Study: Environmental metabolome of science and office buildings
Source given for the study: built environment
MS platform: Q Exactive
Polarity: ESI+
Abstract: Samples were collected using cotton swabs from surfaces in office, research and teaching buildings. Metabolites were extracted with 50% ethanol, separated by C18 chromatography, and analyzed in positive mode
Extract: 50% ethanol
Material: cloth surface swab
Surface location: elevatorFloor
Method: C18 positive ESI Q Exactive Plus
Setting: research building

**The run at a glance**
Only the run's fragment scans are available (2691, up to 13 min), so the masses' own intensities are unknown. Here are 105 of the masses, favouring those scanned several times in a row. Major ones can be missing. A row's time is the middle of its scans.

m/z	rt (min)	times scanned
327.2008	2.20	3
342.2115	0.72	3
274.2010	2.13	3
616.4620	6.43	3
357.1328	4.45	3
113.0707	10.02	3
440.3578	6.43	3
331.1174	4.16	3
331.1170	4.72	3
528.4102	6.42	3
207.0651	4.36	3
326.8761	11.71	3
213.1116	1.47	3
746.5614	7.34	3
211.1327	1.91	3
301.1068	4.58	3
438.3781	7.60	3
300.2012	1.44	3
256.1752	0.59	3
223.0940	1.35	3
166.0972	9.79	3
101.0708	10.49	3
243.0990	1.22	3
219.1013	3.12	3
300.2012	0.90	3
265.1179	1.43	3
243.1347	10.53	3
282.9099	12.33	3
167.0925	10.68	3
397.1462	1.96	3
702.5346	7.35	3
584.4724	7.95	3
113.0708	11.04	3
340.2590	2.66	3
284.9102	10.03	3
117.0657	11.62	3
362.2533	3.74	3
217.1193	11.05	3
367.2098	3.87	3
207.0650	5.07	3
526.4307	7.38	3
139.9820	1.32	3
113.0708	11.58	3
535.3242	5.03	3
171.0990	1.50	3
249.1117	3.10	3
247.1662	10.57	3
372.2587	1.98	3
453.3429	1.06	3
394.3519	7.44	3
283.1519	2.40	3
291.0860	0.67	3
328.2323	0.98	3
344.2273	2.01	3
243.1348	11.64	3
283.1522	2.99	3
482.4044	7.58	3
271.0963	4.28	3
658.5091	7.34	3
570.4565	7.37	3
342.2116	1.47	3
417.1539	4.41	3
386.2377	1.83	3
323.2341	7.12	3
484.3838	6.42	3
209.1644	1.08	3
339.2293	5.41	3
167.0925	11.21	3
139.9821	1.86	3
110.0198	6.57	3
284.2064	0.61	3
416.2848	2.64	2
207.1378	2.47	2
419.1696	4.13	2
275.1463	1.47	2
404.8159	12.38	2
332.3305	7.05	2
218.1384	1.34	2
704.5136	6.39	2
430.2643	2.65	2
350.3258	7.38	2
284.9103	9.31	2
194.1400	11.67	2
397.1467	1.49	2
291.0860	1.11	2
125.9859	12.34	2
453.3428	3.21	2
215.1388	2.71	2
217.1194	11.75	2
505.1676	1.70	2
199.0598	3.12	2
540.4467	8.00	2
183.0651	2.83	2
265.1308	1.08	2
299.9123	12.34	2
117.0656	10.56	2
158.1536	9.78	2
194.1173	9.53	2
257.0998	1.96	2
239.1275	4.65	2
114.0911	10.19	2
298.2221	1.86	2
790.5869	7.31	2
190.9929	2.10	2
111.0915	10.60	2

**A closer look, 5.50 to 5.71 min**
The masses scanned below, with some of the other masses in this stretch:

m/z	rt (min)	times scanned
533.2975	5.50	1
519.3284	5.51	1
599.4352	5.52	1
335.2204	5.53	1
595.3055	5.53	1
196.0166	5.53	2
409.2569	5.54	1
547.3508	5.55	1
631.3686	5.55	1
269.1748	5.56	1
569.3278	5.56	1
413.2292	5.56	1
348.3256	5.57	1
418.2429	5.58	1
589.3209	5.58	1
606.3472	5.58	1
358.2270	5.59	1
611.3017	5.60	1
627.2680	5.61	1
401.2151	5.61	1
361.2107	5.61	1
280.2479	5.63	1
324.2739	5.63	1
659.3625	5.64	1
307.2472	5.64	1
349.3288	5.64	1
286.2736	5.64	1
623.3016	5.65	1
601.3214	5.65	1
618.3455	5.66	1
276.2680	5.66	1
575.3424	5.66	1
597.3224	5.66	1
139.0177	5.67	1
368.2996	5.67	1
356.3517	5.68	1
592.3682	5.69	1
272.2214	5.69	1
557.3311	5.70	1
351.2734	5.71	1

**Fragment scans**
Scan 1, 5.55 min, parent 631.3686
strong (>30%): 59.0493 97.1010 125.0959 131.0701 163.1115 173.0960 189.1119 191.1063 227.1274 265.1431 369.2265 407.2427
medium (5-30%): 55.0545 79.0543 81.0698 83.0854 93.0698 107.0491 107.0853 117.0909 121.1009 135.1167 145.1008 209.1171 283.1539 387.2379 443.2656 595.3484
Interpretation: Ion formula probably C32H55O12+. This ion alone may not settle the call.
Fragment ions:
  m/z 55.0545 C4H7+
  m/z 59.0493 C3H7O+
  m/z 79.0543 C6H7+
  m/z 81.0698 C6H9+
  m/z 83.0854 C6H11+
  m/z 93.0698 C7H9+
  m/z 97.1010 C7H13+
  m/z 107.0491 C7H7O+
  m/z 107.0853 C8H11+
  m/z 117.0909 C6H13O2+
  m/z 121.1009 C9H13+
  m/z 125.0959 C8H13O+
  m/z 131.0701 C6H11O3+
  m/z 135.1167 C10H15+
  m/z 145.1008 C11H13+
  m/z 163.1115 C11H15O+
  m/z 173.0960 C12H13O+
  m/z 189.1119 C9H17O4+
  m/z 191.1063 C12H15O2+
  m/z 209.1171 C12H17O3+
  m/z 227.1274 C12H19O4+
  m/z 265.1431 C15H21O4+
  m/z 283.1539 C15H23O5+
  m/z 369.2265 C20H33O6+
  m/z 387.2379 C20H35O7+
  m/z 407.2427 C23H35O6+
  m/z 595.3484 C32H51O10+ (2 H2O lost)

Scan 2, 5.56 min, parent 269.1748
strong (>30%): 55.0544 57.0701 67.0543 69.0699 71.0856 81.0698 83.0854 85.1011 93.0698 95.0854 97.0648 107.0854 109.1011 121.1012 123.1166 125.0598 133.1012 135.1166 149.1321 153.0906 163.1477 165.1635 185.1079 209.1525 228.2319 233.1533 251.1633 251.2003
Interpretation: Composition C15H25O4+; not identified further.
Fragment ions:
  m/z 55.0544 C4H7+
  m/z 57.0701 C4H9+
  m/z 67.0543 C5H7+
  m/z 69.0699 C5H9+
  m/z 71.0856 C5H11+
  m/z 81.0698 C6H9+
  m/z 83.0854 C6H11+
  m/z 85.1011 C6H13+
  m/z 93.0698 C7H9+
  m/z 95.0854 C7H11+
  m/z 97.0648 C6H9O+
  m/z 107.0854 C8H11+
  m/z 109.1011 C8H13+
  m/z 121.1012 C9H13+
  m/z 123.1166 C9H15+
  m/z 125.0598 C7H9O2+
  m/z 133.1012 C10H13+
  m/z 135.1166 C10H15+
  m/z 149.1321 C11H17+
  m/z 153.0906 C9H13O2+
  m/z 163.1477 C12H19+
  m/z 165.1635 C12H21+
  m/z 209.1525 C13H21O2+ (C2H4O2 lost)
  m/z 233.1533 C15H21O2+ (2 H2O lost)
  m/z 251.1633 C15H23O3+ (H2O lost)

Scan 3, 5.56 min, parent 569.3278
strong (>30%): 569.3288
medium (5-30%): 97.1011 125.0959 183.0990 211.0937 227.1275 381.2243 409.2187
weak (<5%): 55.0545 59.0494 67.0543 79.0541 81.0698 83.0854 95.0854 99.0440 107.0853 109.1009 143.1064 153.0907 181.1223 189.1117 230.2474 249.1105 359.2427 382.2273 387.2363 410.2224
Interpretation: Ion formula probably C28H50NaO10+.
Fragment ions:
  m/z 55.0545 C4H7+
  m/z 59.0494 C3H7O+
  m/z 67.0543 C5H7+
  m/z 79.0541 C6H7+
  m/z 81.0698 C6H9+
  m/z 83.0854 C6H11+
  m/z 95.0854 C7H11+
  m/z 97.1011 C7H13+
  m/z 99.0440 C5H7O2+
  m/z 107.0853 C8H11+
  m/z 109.1009 C8H13+
  m/z 125.0959 C8H13O+
  m/z 143.1064 C8H15O2+
  m/z 153.0907 C9H13O2+
  m/z 181.1223 C11H17O2+
  m/z 183.0990 C8H16NaO3+
  m/z 189.1117 C9H17O4+
  m/z 211.0937 C9H16NaO4+
  m/z 227.1275 C12H19O4+
  m/z 359.2427 C19H35O6+
  m/z 381.2243 C19H34NaO6+
  m/z 387.2363 C20H35O7+
  m/z 409.2187 C20H34NaO7+
  m/z 569.3288 C28H50NaO10+ precursor

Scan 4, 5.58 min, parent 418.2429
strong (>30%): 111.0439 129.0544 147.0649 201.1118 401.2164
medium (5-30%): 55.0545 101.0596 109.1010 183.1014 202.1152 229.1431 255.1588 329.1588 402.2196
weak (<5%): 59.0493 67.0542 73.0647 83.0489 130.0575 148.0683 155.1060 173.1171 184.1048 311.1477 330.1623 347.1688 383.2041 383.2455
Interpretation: Formula C20H32O8, ion [M+NH4]+. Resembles (AA-BD)2 cylic (O=C1CCCCC(=O)OCCCCOC(=O)CCCCC(=O)OCCCCO1) but not peak for peak; possibly an isomer.
Fragment ions:
  m/z 55.0545 C4H7+
  m/z 83.0489 C5H7O+
  m/z 101.0596 C5H9O2+
  m/z 111.0439 C6H7O2+
  m/z 129.0544 C6H9O3+
  m/z 147.0649 C6H11O4+
  m/z 183.1014 C10H15O3+
  m/z 201.1118 C10H17O4+
  m/z 255.1588 C14H23O4+
  m/z 401.2164 C20H33O8+ (NH3 lost)

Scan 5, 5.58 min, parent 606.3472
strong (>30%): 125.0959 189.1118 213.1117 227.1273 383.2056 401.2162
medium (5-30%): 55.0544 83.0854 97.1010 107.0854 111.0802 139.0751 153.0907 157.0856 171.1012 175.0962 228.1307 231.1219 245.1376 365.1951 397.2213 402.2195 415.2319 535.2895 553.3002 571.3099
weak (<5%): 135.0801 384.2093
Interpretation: Ion formula probably C29H52NO12+.
Fragment ions:
  m/z 55.0544 C4H7+
  m/z 83.0854 C6H11+
  m/z 97.1010 C7H13+
  m/z 107.0854 C8H11+
  m/z 111.0802 C7H11O+
  m/z 125.0959 C8H13O+
  m/z 135.0801 C9H11O+
  m/z 139.0751 C8H11O2+
  m/z 153.0907 C9H13O2+
  m/z 157.0856 C8H13O3+
  m/z 171.1012 C9H15O3+
  m/z 175.0962 C8H15O4+
  m/z 189.1118 C9H17O4+
  m/z 213.1117 C11H17O4+
  m/z 227.1273 C12H19O4+
  m/z 231.1219 C11H19O5+
  m/z 245.1376 C12H21O5+
  m/z 383.2056 C20H31O7+
  m/z 397.2213 C21H33O7+
  m/z 401.2162 C20H33O8+
  m/z 415.2319 C21H35O8+
  m/z 535.2895 C29H43O9+
  m/z 553.3002 C29H45O10+ (2 H2O + NH3 lost)
  m/z 571.3099 C29H47O11+ (H2O + NH3 lost)

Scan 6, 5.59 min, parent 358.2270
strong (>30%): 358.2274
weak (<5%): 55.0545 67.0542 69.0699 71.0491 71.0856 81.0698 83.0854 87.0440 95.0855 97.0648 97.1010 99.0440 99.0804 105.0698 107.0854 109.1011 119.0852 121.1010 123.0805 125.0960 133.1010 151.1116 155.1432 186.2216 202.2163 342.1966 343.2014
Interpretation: By mass alone: 155.1432 C10H19O+, 151.1116 C10H15O+, 133.1010 C10H13+, 125.0960 C8H13O+, 123.0805 C8H11O+, 121.1010 C9H13+, 119.0852 C9H11+, 109.1011 C8H13+, 107.0854 C8H11+, 105.0698 C8H9+, 99.0804 C6H11O+, 99.0440 C5H7O2+, 97.1010 C7H13+, 97.0648 C6H9O+, 95.0855 C7H11+, 87.0440 C4H7O2+, 83.0854 C6H11+, 81.0698 C6H9+, 71.0856 C5H11+, 71.0491 C4H7O+, 69.0699 C5H9+, 67.0542 C5H7+, 55.0545 C4H7+.

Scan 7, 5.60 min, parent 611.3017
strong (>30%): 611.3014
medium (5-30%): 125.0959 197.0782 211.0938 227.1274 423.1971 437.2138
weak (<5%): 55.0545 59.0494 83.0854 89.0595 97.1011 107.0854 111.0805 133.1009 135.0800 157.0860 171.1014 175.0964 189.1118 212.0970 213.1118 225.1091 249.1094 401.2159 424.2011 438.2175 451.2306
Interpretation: Ion formula probably C29H48NaO12+.
Fragment ions:
  m/z 83.0854 C6H11+
  m/z 97.1011 C7H13+
  m/z 107.0854 C8H11+
  m/z 111.0805 C7H11O+
  m/z 125.0959 C8H13O+
  m/z 157.0860 C8H13O3+
  m/z 175.0964 C8H15O4+
  m/z 189.1118 C9H17O4+
  m/z 197.0782 C8H14NaO4+
  m/z 211.0938 C9H16NaO4+
  m/z 213.1118 C11H17O4+
  m/z 225.1091 C10H18NaO4+
  m/z 227.1274 C12H19O4+
  m/z 249.1094 C12H18NaO4+
  m/z 401.2159 C20H33O8+
  m/z 423.1971 C20H32NaO8+
  m/z 437.2138 C21H34NaO8+
  m/z 611.3014 C29H48NaO12+ precursor

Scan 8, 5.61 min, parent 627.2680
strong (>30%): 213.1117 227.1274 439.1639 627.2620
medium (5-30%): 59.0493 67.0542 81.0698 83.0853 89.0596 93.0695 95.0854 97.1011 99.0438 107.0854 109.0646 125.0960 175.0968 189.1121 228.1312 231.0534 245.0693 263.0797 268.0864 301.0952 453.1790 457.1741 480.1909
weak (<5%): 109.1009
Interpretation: By mass alone: 125.0960 C8H13O+, 109.1009 C8H13+, 109.0646 C7H9O+, 107.0854 C8H11+, 99.0438 C5H7O2+, 97.1011 C7H13+, 95.0854 C7H11+, 93.0695 C7H9+, 89.0596 C4H9O2+, 83.0853 C6H11+, 81.0698 C6H9+, 67.0542 C5H7+, 59.0493 C3H7O+. Candidate ion formulas, none certain: C32H45NaO9P+, score 0.11.

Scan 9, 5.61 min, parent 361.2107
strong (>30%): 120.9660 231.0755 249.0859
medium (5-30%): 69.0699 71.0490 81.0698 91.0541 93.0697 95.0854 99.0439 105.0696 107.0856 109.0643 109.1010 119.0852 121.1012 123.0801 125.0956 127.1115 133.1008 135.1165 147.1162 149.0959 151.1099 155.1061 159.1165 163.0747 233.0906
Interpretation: By mass alone: 159.1165 C12H15+, 155.1061 C9H15O2+, 149.0959 C10H13O+, 147.1162 C11H15+, 135.1165 C10H15+, 133.1008 C10H13+, 127.1115 C8H15O+, 125.0956 C8H13O+, 123.0801 C8H11O+, 121.1012 C9H13+, 119.0852 C9H11+, 109.1010 C8H13+, 109.0643 C7H9O+, 107.0856 C8H11+, 105.0696 C8H9+, 99.0439 C5H7O2+, 95.0854 C7H11+, 93.0697 C7H9+, 91.0541 C7H7+, 81.0698 C6H9+, 71.0490 C4H7O+, 69.0699 C5H9+. Commonly read as 91.0541 (benzyl or tropylium), though other structures fit.

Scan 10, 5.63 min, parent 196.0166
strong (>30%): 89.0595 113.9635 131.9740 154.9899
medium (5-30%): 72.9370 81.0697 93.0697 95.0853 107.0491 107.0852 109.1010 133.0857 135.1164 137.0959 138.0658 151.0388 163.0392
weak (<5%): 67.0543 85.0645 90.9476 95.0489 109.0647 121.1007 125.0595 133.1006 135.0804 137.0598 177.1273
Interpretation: Reads as iron adduct ion (FeC6H10N3O+).

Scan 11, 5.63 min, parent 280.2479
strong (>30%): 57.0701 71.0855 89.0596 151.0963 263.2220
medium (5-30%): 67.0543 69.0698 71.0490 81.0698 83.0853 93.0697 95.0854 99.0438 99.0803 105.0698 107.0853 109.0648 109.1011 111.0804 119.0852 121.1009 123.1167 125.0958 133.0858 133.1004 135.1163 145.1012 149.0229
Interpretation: Tentatively 2-[2-(2-octoxyethoxy)ethoxy]ethanol, CCCCCCCCOCCOCCOCCO (C14H30O4, [M+NH4]+). Class: Organooxygen compounds.
Possible structures for C14H30O4 [M+NH4]+ (probability):
  0.57 2-[2-(2-octoxyethoxy)ethoxy]ethanol, CCCCCCCCOCCOCCOCCO
  0.04 2-[2-[2-(2-ethylhexoxy)ethoxy]ethoxy]ethanol, CCCCC(CC)COCCOCCOCCO
  0.39 other
Fragment ions:
  m/z 57.0701 C4H9+
  m/z 67.0543 C5H7+
  m/z 69.0698 C5H9+
  m/z 71.0490 C4H7O+
  m/z 71.0855 C5H11+
  m/z 81.0698 C6H9+
  m/z 83.0853 C6H11+
  m/z 93.0697 C7H9+
  m/z 95.0854 C7H11+
  m/z 99.0438 C5H7O2+
  m/z 99.0803 C6H11O+
  m/z 105.0698 C8H9+
  m/z 107.0853 C8H11+
  m/z 109.0648 C7H9O+
  m/z 109.1011 C8H13+
  m/z 111.0804 C7H11O+
  m/z 119.0852 C9H11+
  m/z 121.1009 C9H13+
  m/z 123.1167 C9H15+
  m/z 125.0958 C8H13O+
  m/z 133.1004 C10H13+
  m/z 135.1163 C10H15+
  m/z 151.0963 C6H15O4+
  m/z 263.2220 C14H31O4+ (NH3 lost)

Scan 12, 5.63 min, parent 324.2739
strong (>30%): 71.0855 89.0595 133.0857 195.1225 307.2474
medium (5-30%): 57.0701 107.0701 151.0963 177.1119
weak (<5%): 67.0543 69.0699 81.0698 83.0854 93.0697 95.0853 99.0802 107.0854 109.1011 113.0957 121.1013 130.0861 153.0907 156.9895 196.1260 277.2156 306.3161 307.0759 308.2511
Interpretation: Tentatively CCCCCCCCOCCOCCOCCOCCO (C16H34O5, [M+NH4]+). Class: Organooxygen compounds.
Possible structures for C16H34O5 [M+NH4]+ (probability):
  0.65 CCCCCCCCOCCOCCOCCOCCO
  0.35 other
Fragment ions:
  m/z 57.0701 C4H9+
  m/z 71.0855 C5H11+
  m/z 89.0595 C4H9O2+
  m/z 95.0853 C7H11+
  m/z 107.0701 C4H11O3+
  m/z 133.0857 C6H13O3+
  m/z 151.0963 C6H15O4+
  m/z 177.1119 C8H17O4+
  m/z 195.1225 C8H19O5+
  m/z 307.2474 C16H35O5+ (NH3 lost)

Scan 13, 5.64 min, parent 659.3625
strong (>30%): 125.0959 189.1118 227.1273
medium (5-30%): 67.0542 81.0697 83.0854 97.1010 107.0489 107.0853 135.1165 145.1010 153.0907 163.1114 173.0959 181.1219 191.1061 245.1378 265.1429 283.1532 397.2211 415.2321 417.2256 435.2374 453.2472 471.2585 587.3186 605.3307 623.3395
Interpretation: Neutral losses: 3 H2O to 605.3307. Candidate ion formulas, none certain: C33H55O13+, score 0.79. The first would be C33H54O13 as [M+H]+. Under C33H55O13+: fragments: 623.3395 C33H51O11+, 605.3307 C33H49O10+, 587.3186 C33H47O9+, 471.2585 C24H39O9+, 453.2472 C24H37O8+, 435.2374 C24H35O7+, 415.2321 C21H35O8+, 397.2211 C21H33O7+, 283.1532 C15H23O5+, 265.1429 C15H21O4+, 245.1378 C12H21O5+, 227.1273 C12H19O4+, 191.1061 C12H15O2+, 189.1118 C9H17O4+, 181.1219 C11H17O2+, 173.0959 C12H13O+, 163.1114 C11H15O+, 153.0907 C9H13O2+, 145.1010 C11H13+, 135.1165 C10H15+, 125.0959 C8H13O+, 107.0853 C8H11+, 107.0489 C7H7O+, 97.1010 C7H13+, 83.0854 C6H11+, 81.0697 C6H9+, 67.0542 C5H7+.

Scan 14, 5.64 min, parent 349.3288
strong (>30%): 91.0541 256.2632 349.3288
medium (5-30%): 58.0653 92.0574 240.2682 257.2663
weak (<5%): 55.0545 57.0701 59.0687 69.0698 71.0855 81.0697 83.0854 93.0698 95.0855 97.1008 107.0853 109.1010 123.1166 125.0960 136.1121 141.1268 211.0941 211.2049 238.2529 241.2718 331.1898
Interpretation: Ion C23H42NO+, likely [M]+ of C23H42NO; structure open. Class: Benzene and substituted derivatives. What was isolated is the M+1 isotope of that ion.

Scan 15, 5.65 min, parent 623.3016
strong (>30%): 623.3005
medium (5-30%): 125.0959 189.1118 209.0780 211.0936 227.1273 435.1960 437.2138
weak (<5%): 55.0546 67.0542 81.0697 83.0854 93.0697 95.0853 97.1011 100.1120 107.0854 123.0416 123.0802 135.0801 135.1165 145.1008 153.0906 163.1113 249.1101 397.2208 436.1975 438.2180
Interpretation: Ion formula probably C30H48NaO12+.
Fragment ions:
  m/z 55.0546 C4H7+
  m/z 67.0542 C5H7+
  m/z 81.0697 C6H9+
  m/z 83.0854 C6H11+
  m/z 93.0697 C7H9+
  m/z 95.0853 C7H11+
  m/z 97.1011 C7H13+
  m/z 107.0854 C8H11+
  m/z 123.0416 C5H8NaO2+
  m/z 123.0802 C8H11O+
  m/z 125.0959 C8H13O+
  m/z 135.0801 C9H11O+
  m/z 135.1165 C10H15+
  m/z 145.1008 C11H13+
  m/z 153.0906 C9H13O2+
  m/z 163.1113 C11H15O+
  m/z 189.1118 C9H17O4+
  m/z 209.0780 C9H14NaO4+
  m/z 211.0936 C9H16NaO4+
  m/z 227.1273 C12H19O4+
  m/z 249.1101 C12H18NaO4+
  m/z 397.2208 C21H33O7+
  m/z 437.2138 C21H34NaO8+
  m/z 623.3005 C30H48NaO12+ precursor

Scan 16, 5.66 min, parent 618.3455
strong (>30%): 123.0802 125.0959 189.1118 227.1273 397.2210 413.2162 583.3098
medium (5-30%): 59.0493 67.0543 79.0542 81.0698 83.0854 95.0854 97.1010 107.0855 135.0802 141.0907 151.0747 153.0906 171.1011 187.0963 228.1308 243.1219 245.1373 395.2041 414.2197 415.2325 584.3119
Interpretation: Ion formula probably C30H52NO12+. This ion alone may not settle the call.
Fragment ions:
  m/z 59.0493 C3H7O+
  m/z 67.0543 C5H7+
  m/z 79.0542 C6H7+
  m/z 81.0698 C6H9+
  m/z 83.0854 C6H11+
  m/z 95.0854 C7H11+
  m/z 97.1010 C7H13+
  m/z 107.0855 C8H11+
  m/z 123.0802 C8H11O+
  m/z 125.0959 C8H13O+
  m/z 135.0802 C9H11O+
  m/z 141.0907 C8H13O2+
  m/z 151.0747 C9H11O2+
  m/z 153.0906 C9H13O2+
  m/z 171.1011 C9H15O3+
  m/z 187.0963 C9H15O4+
  m/z 189.1118 C9H17O4+
  m/z 227.1273 C12H19O4+
  m/z 243.1219 C12H19O5+
  m/z 245.1373 C12H21O5+
  m/z 397.2210 C21H33O7+
  m/z 413.2162 C21H33O8+
  m/z 415.2325 C21H35O8+
  m/z 583.3098 C30H47O11+ (H2O + NH3 lost)

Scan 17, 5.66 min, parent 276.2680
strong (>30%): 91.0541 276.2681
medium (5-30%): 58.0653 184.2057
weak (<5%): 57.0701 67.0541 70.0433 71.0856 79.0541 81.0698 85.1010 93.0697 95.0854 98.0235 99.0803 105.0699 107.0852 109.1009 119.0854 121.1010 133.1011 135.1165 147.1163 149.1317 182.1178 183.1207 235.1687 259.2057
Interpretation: Tentatively Benzyl-dimethyl-decylammonium, CCCCCCCCCC[N+](C)(C)Cc1ccccc1 or a related isomer (C19H34N, [M]+). Class: Benzene and substituted derivatives.
Fragment ions:
  m/z 57.0701 C4H9+
  m/z 58.0653 C3H8N+
  m/z 67.0541 C5H7+
  m/z 71.0856 C5H11+
  m/z 79.0541 C6H7+
  m/z 81.0698 C6H9+
  m/z 85.1010 C6H13+
  m/z 91.0541 C7H7+
  m/z 93.0697 C7H9+
  m/z 95.0854 C7H11+
  m/z 105.0699 C8H9+
  m/z 107.0852 C8H11+
  m/z 109.1009 C8H13+
  m/z 119.0854 C9H11+
  m/z 121.1010 C9H13+
  m/z 133.1011 C10H13+
  m/z 135.1165 C10H15+
  m/z 147.1163 C11H15+
  m/z 149.1317 C11H17+
  m/z 184.2057 C12H26N+ (C7H8 lost)
  m/z 276.2681 C19H34N+ precursor

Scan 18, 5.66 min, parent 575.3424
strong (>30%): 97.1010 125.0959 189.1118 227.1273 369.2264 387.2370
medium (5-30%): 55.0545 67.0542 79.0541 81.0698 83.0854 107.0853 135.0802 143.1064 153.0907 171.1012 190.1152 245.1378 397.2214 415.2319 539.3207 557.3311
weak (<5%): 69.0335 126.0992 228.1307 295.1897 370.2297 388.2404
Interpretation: Ion formula probably C29H51O11+.
Fragment ions:
  m/z 55.0545 C4H7+
  m/z 67.0542 C5H7+
  m/z 69.0335 C4H5O+
  m/z 79.0541 C6H7+
  m/z 81.0698 C6H9+
  m/z 83.0854 C6H11+
  m/z 97.1010 C7H13+
  m/z 107.0853 C8H11+
  m/z 125.0959 C8H13O+
  m/z 135.0802 C9H11O+
  m/z 143.1064 C8H15O2+
  m/z 153.0907 C9H13O2+
  m/z 171.1012 C9H15O3+
  m/z 189.1118 C9H17O4+
  m/z 227.1273 C12H19O4+
  m/z 245.1378 C12H21O5+
  m/z 369.2264 C20H33O6+
  m/z 387.2370 C20H35O7+
  m/z 397.2214 C21H33O7+
  m/z 415.2319 C21H35O8+
  m/z 539.3207 C29H47O9+ (2 H2O lost)
  m/z 557.3311 C29H49O10+ (H2O lost)

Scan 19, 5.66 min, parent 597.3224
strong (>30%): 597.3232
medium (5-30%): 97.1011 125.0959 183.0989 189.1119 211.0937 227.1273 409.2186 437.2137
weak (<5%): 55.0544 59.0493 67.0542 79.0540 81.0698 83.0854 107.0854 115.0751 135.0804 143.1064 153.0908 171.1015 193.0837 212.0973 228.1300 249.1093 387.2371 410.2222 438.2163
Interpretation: Ion formula probably C29H50NaO11+.
Fragment ions:
  m/z 55.0544 C4H7+
  m/z 59.0493 C3H7O+
  m/z 83.0854 C6H11+
  m/z 97.1011 C7H13+
  m/z 107.0854 C8H11+
  m/z 125.0959 C8H13O+
  m/z 143.1064 C8H15O2+
  m/z 171.1015 C9H15O3+
  m/z 183.0989 C8H16NaO3+
  m/z 189.1119 C9H17O4+
  m/z 211.0937 C9H16NaO4+
  m/z 227.1273 C12H19O4+
  m/z 249.1093 C12H18NaO4+
  m/z 387.2371 C20H35O7+
  m/z 409.2186 C20H34NaO7+
  m/z 437.2137 C21H34NaO8+
  m/z 597.3232 C29H50NaO11+ precursor

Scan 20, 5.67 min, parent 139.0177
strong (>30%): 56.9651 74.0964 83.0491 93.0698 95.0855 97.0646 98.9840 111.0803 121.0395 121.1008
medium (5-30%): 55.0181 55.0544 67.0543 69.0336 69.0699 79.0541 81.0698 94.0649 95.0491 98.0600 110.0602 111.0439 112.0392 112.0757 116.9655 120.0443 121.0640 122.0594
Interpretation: By mass alone: 55.0544 C4H7+.

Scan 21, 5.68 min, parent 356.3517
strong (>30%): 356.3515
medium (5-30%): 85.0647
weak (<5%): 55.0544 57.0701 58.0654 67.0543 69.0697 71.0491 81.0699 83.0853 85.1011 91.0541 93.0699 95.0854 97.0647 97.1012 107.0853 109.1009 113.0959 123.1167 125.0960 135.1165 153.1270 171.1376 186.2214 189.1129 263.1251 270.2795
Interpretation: Ion formula probably C22H46NO2+.
Fragment ions:
  m/z 55.0544 C4H7+
  m/z 57.0701 C4H9+
  m/z 58.0654 C3H8N+
  m/z 67.0543 C5H7+
  m/z 69.0697 C5H9+
  m/z 71.0491 C4H7O+
  m/z 81.0699 C6H9+
  m/z 83.0853 C6H11+
  m/z 85.0647 C5H9O+
  m/z 85.1011 C6H13+
  m/z 91.0541 C7H7+
  m/z 93.0699 C7H9+
  m/z 95.0854 C7H11+
  m/z 97.0647 C6H9O+
  m/z 97.1012 C7H13+
  m/z 107.0853 C8H11+
  m/z 109.1009 C8H13+
  m/z 113.0959 C7H13O+
  m/z 123.1167 C9H15+
  m/z 125.0960 C8H13O+
  m/z 135.1165 C10H15+
  m/z 153.1270 C10H17O+
  m/z 171.1376 C10H19O2+
  m/z 186.2214 C12H28N+
  m/z 270.2795 C17H36NO+ (C5H10O lost)
  m/z 356.3515 C22H46NO2+ precursor

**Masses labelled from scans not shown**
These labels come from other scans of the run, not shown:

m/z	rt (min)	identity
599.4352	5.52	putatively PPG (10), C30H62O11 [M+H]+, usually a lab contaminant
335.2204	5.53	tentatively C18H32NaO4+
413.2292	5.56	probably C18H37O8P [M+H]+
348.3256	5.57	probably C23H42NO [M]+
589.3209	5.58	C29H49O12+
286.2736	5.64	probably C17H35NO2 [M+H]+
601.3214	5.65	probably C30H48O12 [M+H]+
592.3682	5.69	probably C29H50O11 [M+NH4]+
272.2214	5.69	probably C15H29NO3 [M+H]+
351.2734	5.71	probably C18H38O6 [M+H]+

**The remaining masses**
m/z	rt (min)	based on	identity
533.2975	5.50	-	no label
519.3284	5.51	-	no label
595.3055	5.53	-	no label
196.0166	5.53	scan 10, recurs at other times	probably an iron adduct ion (perhaps background, or a peak's tail)
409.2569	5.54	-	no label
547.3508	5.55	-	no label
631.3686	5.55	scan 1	tentatively C32H55O12+
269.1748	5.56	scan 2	C15H25O4+
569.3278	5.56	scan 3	tentatively C28H50NaO10+
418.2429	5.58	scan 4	tentatively (AA-BD)2 cylic or an isomer, C20H32O8 [M+NH4]+, usually a lab contaminant
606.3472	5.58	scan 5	tentatively C29H52NO12+
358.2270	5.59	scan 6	no label
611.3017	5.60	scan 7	tentatively C29H48NaO12+
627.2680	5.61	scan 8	no label
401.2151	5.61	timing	probably [M+H]+ of the molecule that gives 418.2429 (tentatively (AA-BD)2 cylic or an isomer), usually a lab contaminant
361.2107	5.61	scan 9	no label
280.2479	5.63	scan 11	tentatively 2-[2-(2-octoxyethoxy)ethoxy]ethanol, C14H30O4 [M+NH4]+, usually a lab contaminant
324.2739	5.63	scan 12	tentatively CCCCCCCCOCCOCCOCCOCCO, C16H34O5 [M+NH4]+, usually a lab contaminant
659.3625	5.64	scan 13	no label
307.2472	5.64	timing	probably [M+H]+ of the molecule that gives 324.2739 (tentatively CCCCCCCCOCCOCCOCCOCCO), usually a lab contaminant
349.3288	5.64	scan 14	perhaps an isotope peak of C23H42NO+
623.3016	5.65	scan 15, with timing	probably [M+Na]+ of the molecule that gives 601.3214 (C30H48O12)
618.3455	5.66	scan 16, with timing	probably [M+NH4]+ of the molecule that gives 601.3214 (C30H48O12)
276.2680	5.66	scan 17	tentatively Benzyl-dimethyl-decylammonium or an isomer, C19H34N [M]+, usually a lab contaminant
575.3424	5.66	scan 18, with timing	probably [M+H]+ of the molecule that gives 592.3682 (C29H50O11)
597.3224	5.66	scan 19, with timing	probably [M+Na]+ of the molecule that gives 592.3682 (C29H50O11)
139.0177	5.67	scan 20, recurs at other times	no label (perhaps background, or a peak's tail)
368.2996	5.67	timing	probably [M+NH4]+ of the molecule that gives 351.2734 (C18H38O6)
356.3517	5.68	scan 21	tentatively C22H46NO2+
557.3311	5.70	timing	probably [M+H-H2O]+ of the molecule that gives 592.3682 (C29H50O11)

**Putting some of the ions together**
- At 5.58 min, 2 masses probably come from one molecule, tentatively (AA-BD)2 cylic or an isomer (C20H32O8), usually a lab contaminant: 418.2429 [M+NH4]+ and 401.2151 [M+H]+.
- At 5.63 min, 2 masses probably come from one molecule, tentatively CCCCCCCCOCCOCCOCCOCCO (C16H34O5), usually a lab contaminant: 324.2739 [M+NH4]+ and 307.2472 [M+H]+.
- At 5.65 min, 3 masses probably come from one molecule, C30H48O12: 601.3214 [M+H]+, 623.3016 [M+Na]+ and 618.3455 [M+NH4]+.
- At 5.69 min, 4 masses probably come from one molecule, C29H50O11: 592.3682 [M+NH4]+, 575.3424 [M+H]+, 597.3224 [M+Na]+ and 557.3311 [M+H-H2O]+.
- At 5.71 min, 2 masses probably come from one molecule, C18H38O6: 351.2734 [M+H]+ and 368.2996 [M+NH4]+.